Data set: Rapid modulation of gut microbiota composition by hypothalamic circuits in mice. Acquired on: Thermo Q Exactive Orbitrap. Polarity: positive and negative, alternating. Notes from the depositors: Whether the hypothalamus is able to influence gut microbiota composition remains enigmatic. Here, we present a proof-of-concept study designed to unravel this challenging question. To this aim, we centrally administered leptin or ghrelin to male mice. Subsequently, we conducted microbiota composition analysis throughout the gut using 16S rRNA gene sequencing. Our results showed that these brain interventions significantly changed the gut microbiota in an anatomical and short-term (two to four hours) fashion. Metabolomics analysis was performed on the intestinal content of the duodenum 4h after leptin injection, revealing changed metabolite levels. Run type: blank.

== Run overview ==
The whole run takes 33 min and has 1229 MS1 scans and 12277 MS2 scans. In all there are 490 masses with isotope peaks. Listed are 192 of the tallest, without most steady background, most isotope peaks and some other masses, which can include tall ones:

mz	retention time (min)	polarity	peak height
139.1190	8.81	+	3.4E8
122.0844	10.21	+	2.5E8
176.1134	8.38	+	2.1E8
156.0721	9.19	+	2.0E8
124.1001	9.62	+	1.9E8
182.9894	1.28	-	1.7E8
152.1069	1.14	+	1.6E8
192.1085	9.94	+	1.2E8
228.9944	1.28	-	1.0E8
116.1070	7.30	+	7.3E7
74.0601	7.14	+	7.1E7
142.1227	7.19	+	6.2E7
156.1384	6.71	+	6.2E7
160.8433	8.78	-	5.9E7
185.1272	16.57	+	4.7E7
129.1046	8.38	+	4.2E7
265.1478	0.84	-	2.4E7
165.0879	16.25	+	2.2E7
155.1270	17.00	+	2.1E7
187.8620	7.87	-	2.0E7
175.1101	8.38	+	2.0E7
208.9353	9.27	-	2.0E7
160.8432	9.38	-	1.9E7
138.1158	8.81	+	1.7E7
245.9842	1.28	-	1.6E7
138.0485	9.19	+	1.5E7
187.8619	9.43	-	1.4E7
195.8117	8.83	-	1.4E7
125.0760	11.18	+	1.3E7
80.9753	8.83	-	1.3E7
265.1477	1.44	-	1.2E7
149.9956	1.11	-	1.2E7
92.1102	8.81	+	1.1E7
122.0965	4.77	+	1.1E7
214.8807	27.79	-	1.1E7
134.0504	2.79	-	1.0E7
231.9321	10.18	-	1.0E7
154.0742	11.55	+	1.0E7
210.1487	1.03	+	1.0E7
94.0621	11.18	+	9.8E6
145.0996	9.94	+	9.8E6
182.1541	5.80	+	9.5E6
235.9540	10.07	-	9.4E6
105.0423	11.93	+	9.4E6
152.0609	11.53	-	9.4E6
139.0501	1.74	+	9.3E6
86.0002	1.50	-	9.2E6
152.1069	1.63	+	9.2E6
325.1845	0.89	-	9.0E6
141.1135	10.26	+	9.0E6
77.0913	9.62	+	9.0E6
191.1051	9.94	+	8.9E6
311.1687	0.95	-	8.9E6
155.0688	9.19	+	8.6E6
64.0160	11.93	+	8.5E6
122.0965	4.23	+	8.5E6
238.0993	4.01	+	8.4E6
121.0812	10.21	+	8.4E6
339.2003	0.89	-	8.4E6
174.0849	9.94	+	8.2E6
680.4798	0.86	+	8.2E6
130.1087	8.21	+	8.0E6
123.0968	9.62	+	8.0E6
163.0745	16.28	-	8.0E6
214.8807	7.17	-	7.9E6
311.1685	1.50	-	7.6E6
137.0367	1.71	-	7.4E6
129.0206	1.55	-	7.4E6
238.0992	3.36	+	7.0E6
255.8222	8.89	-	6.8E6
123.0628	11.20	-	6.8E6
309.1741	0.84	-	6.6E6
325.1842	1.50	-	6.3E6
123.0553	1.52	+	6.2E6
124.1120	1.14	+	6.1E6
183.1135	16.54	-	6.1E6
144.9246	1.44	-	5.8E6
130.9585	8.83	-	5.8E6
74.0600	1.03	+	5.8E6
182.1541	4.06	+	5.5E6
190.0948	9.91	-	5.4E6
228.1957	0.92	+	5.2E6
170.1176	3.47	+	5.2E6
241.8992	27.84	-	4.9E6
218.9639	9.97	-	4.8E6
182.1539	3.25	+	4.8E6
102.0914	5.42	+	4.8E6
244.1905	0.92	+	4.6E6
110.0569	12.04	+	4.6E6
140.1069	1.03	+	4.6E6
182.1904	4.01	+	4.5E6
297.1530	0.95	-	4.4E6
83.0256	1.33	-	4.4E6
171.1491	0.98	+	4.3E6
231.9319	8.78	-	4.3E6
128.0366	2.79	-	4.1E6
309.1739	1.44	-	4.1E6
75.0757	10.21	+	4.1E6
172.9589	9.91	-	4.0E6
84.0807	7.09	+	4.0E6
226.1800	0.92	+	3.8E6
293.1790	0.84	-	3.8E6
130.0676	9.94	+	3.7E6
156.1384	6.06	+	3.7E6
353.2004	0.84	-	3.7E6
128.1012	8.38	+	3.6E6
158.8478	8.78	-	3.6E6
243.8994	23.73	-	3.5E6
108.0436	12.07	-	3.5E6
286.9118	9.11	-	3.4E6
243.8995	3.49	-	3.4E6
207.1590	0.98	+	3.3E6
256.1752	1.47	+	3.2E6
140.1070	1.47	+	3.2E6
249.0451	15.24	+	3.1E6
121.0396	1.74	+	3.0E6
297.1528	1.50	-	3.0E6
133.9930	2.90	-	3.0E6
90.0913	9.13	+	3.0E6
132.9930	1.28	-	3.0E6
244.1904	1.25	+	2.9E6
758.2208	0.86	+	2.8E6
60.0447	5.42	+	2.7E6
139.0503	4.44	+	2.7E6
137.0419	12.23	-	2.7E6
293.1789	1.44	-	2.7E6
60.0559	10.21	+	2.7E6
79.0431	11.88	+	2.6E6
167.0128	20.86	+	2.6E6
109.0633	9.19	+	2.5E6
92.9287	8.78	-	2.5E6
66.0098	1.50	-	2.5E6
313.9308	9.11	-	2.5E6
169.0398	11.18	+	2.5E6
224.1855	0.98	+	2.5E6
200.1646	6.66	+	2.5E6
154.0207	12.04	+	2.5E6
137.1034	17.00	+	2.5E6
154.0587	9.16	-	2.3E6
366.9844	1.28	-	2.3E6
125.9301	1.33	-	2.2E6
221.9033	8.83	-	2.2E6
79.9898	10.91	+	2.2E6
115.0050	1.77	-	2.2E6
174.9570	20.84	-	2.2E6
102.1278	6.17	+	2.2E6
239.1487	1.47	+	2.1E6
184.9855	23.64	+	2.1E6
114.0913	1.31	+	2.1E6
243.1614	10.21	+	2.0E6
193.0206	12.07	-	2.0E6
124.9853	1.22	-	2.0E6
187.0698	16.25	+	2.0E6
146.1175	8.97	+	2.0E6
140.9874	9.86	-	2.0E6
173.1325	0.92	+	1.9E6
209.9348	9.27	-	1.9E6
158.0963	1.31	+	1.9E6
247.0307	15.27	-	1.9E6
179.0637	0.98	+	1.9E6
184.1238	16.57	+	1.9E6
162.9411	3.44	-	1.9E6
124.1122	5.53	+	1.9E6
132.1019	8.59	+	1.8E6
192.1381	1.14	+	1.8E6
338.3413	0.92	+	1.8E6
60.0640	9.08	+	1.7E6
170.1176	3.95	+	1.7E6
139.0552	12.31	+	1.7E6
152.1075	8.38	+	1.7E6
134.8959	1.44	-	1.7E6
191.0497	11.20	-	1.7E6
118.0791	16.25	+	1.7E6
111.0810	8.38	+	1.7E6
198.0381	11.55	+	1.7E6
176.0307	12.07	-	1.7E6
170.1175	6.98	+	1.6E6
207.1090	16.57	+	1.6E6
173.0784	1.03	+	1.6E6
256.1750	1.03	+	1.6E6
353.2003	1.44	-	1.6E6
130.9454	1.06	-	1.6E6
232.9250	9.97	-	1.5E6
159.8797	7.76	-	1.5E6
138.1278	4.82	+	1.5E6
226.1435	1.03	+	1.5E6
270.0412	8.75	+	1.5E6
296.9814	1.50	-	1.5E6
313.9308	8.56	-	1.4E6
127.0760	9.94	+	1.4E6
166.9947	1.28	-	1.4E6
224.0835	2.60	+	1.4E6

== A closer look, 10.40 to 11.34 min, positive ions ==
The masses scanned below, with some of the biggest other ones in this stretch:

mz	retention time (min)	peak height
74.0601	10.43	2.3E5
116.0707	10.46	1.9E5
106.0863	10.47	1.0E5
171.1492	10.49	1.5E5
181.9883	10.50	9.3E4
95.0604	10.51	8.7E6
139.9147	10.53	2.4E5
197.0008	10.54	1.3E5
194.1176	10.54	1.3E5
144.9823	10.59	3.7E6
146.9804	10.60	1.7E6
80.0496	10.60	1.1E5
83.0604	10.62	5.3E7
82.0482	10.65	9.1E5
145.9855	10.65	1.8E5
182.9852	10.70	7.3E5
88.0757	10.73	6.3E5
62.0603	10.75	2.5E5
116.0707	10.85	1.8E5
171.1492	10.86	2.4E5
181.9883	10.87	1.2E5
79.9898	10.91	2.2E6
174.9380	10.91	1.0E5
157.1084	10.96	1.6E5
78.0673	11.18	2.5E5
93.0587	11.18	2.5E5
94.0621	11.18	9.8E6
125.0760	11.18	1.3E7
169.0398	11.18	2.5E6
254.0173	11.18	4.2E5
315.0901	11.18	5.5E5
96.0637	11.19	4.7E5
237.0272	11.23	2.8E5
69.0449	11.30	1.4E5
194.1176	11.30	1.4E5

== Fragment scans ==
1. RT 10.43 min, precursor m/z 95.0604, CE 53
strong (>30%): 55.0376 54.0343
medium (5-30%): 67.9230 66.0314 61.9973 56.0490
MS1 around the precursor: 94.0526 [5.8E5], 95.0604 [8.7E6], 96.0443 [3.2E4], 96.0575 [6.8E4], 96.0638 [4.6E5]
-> The ion is C5H7N2+. Much of the strong signal is not assigned to this ion.

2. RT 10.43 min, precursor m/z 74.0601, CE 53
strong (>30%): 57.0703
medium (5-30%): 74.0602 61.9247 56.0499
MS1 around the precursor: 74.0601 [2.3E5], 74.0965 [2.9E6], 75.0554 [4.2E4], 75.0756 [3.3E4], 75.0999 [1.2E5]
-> C3H8NO+; most likely C3H7NO as [M+H]+. No structure assigned. The spectrum may be mixed.

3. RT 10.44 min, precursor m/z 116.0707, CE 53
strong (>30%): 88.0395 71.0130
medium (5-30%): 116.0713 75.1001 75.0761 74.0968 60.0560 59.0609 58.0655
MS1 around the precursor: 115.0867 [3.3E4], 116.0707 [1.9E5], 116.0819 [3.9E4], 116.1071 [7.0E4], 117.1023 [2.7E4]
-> C5H10NO2+; most likely C5H9NO2 as [M+H]+. No structure assigned. (p = 0.88).
Annotated peaks:
- 116.0713: C5H10NO2+ precursor
- 88.0395: C3H6NO2+
- 71.0130: C3H3O2+
- 58.0655: C3H8N+
Structure candidates for C5H9NO2 [M+H]+, most likely first:
- 3-ethoxyprop-2-enamide, CCOC=CC(N)=O: 11%
- something else: 89%

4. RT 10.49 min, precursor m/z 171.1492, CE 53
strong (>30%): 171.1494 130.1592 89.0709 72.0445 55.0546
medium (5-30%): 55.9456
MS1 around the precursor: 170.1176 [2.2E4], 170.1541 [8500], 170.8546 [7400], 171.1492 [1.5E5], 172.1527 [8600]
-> C9H19N2O+; most likely C9H18N2O as [M+H]+. No structure assigned. (p = 0.89). Class: Organic carbonic acids and derivatives.
Annotated peaks:
- 171.1494: C9H19N2O+ precursor
- 89.0709: C3H9N2O+
- 72.0445: C3H6NO+
- 55.0546: C4H7+
Structure candidates for C9H18N2O [M+H]+, most likely first:
- 3-Cyclohexyl-1,1-dimethylurea, CN(C)C(=O)NC1CCCCC1: 18%
- 1-Cyclohexyl-3-ethylurea, CCNC(=O)NC1CCCCC1: 5%
- something else: 77%

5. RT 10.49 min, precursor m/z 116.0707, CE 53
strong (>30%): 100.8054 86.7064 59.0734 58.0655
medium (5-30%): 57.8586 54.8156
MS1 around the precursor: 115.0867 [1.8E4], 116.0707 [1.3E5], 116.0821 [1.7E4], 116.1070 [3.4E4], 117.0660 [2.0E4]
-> The ion is C5H10NO2+. (p = 1.00).
Annotated peaks:
- 58.0655: C3H8N+
Structure candidates for C5H10NO2 [M]+, most likely first:
- C[N+](C)(C)C(=O)C=O (in silico): 9%
- C[N+](C)(C)C1OC1=O (in silico): 3%
- something else: 88%

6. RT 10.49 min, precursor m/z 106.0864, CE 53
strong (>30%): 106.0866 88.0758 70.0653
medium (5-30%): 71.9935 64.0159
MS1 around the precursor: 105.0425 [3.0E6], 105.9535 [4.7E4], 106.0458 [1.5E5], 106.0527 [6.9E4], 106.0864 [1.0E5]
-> C4H12NO2+; most likely C4H11NO2 as [M+H]+. No structure assigned. (p = 0.85) The spectrum may be mixed.
Annotated peaks:
- 106.0866: C4H12NO2+ precursor
- 88.0758: C4H10NO+
- 70.0653: C4H8N+
Structure candidates for C4H11NO2 [M+H]+, most likely first:
- Diethanolamine, OCCNCCO: 26%
- something else: 74%

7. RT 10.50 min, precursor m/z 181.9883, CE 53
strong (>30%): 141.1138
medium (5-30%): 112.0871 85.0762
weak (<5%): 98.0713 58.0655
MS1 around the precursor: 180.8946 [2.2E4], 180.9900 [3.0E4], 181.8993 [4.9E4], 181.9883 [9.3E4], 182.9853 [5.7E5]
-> No annotation.

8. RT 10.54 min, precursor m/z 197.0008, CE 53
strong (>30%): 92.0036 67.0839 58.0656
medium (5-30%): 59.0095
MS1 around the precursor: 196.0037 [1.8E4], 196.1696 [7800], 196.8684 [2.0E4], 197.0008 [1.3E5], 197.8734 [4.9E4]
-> Likely inorganic or metal-containing ion. A better scan would help confirm this. (p = 0.78)

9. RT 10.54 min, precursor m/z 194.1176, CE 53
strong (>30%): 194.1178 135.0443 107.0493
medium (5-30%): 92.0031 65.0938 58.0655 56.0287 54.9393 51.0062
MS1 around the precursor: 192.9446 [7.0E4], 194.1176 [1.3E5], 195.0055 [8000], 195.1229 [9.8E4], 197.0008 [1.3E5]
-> Mass differences fit C3H9N to 135.0443.

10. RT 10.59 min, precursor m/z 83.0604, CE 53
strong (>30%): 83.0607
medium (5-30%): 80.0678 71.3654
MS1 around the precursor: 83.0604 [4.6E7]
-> The ion is C4H7N2+. A better scan would help confirm this.

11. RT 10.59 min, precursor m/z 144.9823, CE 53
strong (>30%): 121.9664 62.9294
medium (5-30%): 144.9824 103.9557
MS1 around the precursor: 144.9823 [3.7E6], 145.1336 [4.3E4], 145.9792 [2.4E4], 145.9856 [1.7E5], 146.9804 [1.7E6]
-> Likely inorganic or metal-containing ion. (p = 0.80)

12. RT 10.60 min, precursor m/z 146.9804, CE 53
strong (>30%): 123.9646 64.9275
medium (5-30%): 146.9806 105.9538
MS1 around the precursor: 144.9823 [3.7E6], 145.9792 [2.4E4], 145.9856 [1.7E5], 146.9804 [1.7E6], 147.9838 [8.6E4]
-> Likely inorganic or metal-containing ion. (p = 0.80)

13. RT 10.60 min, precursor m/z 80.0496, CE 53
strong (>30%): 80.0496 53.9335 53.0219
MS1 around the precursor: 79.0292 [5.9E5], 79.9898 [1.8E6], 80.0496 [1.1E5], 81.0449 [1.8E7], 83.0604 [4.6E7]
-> Best ion formula, uncertain: C5H6N+. May be an in-source fragment. The spectrum may be mixed.

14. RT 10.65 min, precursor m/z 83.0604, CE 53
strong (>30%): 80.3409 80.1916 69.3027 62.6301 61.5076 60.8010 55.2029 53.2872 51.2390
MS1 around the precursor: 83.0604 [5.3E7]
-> The ion is C4H7N2+. A better scan would help confirm this. Much of the strong signal is not assigned to this ion.

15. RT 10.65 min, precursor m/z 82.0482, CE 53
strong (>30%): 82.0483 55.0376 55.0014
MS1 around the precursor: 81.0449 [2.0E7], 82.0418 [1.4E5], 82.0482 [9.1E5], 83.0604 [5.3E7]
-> The ion is C4H5N2+. What was isolated is the M+1 isotope of that ion.

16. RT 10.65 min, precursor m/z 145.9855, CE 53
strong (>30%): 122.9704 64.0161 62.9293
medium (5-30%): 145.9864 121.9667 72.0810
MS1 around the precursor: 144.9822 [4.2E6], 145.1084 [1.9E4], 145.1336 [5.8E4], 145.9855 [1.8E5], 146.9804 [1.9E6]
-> Likely inorganic or metal-containing ion. (p = 0.80)

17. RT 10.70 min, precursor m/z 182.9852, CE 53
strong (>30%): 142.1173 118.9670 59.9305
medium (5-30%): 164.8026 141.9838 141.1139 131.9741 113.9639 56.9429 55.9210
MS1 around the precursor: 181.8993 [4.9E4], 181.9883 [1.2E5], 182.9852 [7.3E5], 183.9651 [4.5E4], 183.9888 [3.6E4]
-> Likely inorganic or metal-containing ion. (p = 0.65)

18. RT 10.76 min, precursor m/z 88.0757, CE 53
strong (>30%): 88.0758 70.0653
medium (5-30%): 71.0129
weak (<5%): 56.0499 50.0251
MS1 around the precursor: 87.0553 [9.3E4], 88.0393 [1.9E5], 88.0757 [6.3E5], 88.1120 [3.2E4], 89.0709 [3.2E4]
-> C4H10NO+; most likely C4H9NO as [M+H]+. No structure assigned. (p = 0.96).
Annotated peaks:
- 88.0758: C4H10NO+ precursor
- 70.0653: C4H8N+
- 56.0499: C3H6N+
Structure candidates for C4H9NO [M+H]+, most likely first:
- 2-(1-Aziridinyl)ethanol, OCCN1CC1: 29%
- Morpholine, C1COCCN1: 9%
- N-butan-2-ylidenehydroxylamine, CCC(C)=NO: 8%
- butanal oxime, CCCC=NO: 8%
- something else: 46%

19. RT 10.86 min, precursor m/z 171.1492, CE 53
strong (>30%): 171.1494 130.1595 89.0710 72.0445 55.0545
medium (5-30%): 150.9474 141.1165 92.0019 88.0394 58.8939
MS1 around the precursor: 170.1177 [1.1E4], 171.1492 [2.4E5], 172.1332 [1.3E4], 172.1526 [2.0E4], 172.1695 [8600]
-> [M+H]+ of C9H18N2O; best candidate, uncertain: 3-Cyclohexyl-1,1-dimethylurea, CN(C)C(=O)NC1CCCCC1. A better scan would help confirm this. (p = 0.50).
Annotated peaks:
- 171.1494: C9H19N2O+ precursor
- 89.0710: C3H9N2O+
- 72.0445: C3H6NO+
- 55.0545: C4H7+
Structure candidates for C9H18N2O [M+H]+, most likely first:
- 3-Cyclohexyl-1,1-dimethylurea, CN(C)C(=O)NC1CCCCC1: 50%
- something else: 50%

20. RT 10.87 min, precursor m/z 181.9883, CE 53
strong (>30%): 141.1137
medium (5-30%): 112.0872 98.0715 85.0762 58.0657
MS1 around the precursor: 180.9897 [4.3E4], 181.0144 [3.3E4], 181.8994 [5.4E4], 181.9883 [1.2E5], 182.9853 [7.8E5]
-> Unassigned.

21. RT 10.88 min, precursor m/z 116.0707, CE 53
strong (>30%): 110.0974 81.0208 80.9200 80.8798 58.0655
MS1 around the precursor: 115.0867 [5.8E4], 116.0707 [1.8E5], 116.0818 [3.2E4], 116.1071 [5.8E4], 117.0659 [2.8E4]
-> Best ion formula, uncertain: C5H10NO2+.

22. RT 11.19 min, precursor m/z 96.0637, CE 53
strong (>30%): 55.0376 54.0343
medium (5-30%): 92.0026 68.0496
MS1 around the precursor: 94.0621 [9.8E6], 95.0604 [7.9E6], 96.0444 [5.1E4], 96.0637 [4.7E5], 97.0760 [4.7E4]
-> The ion is C5H7N2+. What was isolated is the M+1 isotope of that ion.

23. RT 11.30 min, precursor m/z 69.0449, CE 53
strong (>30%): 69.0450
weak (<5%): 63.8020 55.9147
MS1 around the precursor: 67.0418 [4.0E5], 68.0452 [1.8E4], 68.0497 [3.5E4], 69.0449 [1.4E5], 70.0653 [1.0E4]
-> Best ion formula, uncertain: C3H5N2+. May be an in-source fragment.

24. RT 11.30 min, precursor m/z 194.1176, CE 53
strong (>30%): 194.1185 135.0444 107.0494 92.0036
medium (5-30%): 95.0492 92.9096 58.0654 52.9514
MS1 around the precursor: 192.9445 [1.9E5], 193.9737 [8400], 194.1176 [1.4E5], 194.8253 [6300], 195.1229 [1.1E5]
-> Mass differences fit C3H9N to 135.0444.

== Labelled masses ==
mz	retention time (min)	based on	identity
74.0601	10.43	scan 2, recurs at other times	probably C3H7NO [M+H]+ (the spectrum may be mixed) (perhaps background, or a peak's tail)
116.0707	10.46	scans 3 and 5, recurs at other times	probably C5H9NO2 [M+H]+ (perhaps background, or a peak's tail)
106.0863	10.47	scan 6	probably C4H11NO2 [M+H]+ (the spectrum may be mixed)
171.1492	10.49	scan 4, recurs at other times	probably C9H18N2O [M+H]+ (perhaps background, or a peak's tail)
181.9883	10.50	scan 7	unknown
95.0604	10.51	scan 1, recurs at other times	probably C5H7N2+ (the spectrum may be mixed) (perhaps background, or a peak's tail)
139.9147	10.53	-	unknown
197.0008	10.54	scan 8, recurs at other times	probably an inorganic or metal-containing ion (perhaps background, or a peak's tail)
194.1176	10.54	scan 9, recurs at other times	unknown (perhaps background, or a peak's tail)
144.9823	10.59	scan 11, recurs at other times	probably an inorganic or metal-containing ion (perhaps background, or a peak's tail)
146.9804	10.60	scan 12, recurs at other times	probably an inorganic or metal-containing ion (perhaps background, or a peak's tail)
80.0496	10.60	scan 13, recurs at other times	tentatively C5H6N+ (the spectrum may be mixed) (perhaps background, or a peak's tail)
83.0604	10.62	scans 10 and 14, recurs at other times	probably C4H7N2+ (perhaps background, or a peak's tail)
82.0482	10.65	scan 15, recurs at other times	perhaps an isotope peak of C4H5N2+ (perhaps background, or a peak's tail)
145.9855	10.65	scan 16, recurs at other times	probably an inorganic or metal-containing ion (perhaps background, or a peak's tail)
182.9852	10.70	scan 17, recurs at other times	probably an inorganic or metal-containing ion (perhaps background, or a peak's tail)
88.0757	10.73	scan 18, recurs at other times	probably C4H9NO [M+H]+ (perhaps background, or a peak's tail)
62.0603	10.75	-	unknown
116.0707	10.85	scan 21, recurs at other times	tentatively C5H10NO2+ (perhaps background, or a peak's tail)
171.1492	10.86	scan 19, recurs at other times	tentatively 3-Cyclohexyl-1,1-dimethylurea, C9H18N2O [M+H]+ (perhaps background, or a peak's tail)
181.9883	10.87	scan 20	unknown
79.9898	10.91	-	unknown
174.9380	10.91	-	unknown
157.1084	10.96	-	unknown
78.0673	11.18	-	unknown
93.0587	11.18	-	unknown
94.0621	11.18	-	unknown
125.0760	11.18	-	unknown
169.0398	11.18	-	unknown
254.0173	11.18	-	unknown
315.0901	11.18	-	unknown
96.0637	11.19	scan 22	perhaps an isotope peak of C5H7N2+
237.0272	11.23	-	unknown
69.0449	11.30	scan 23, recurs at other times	tentatively C3H5N2+ (perhaps background, or a peak's tail)
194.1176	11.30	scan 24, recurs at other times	unknown (perhaps background, or a peak's tail)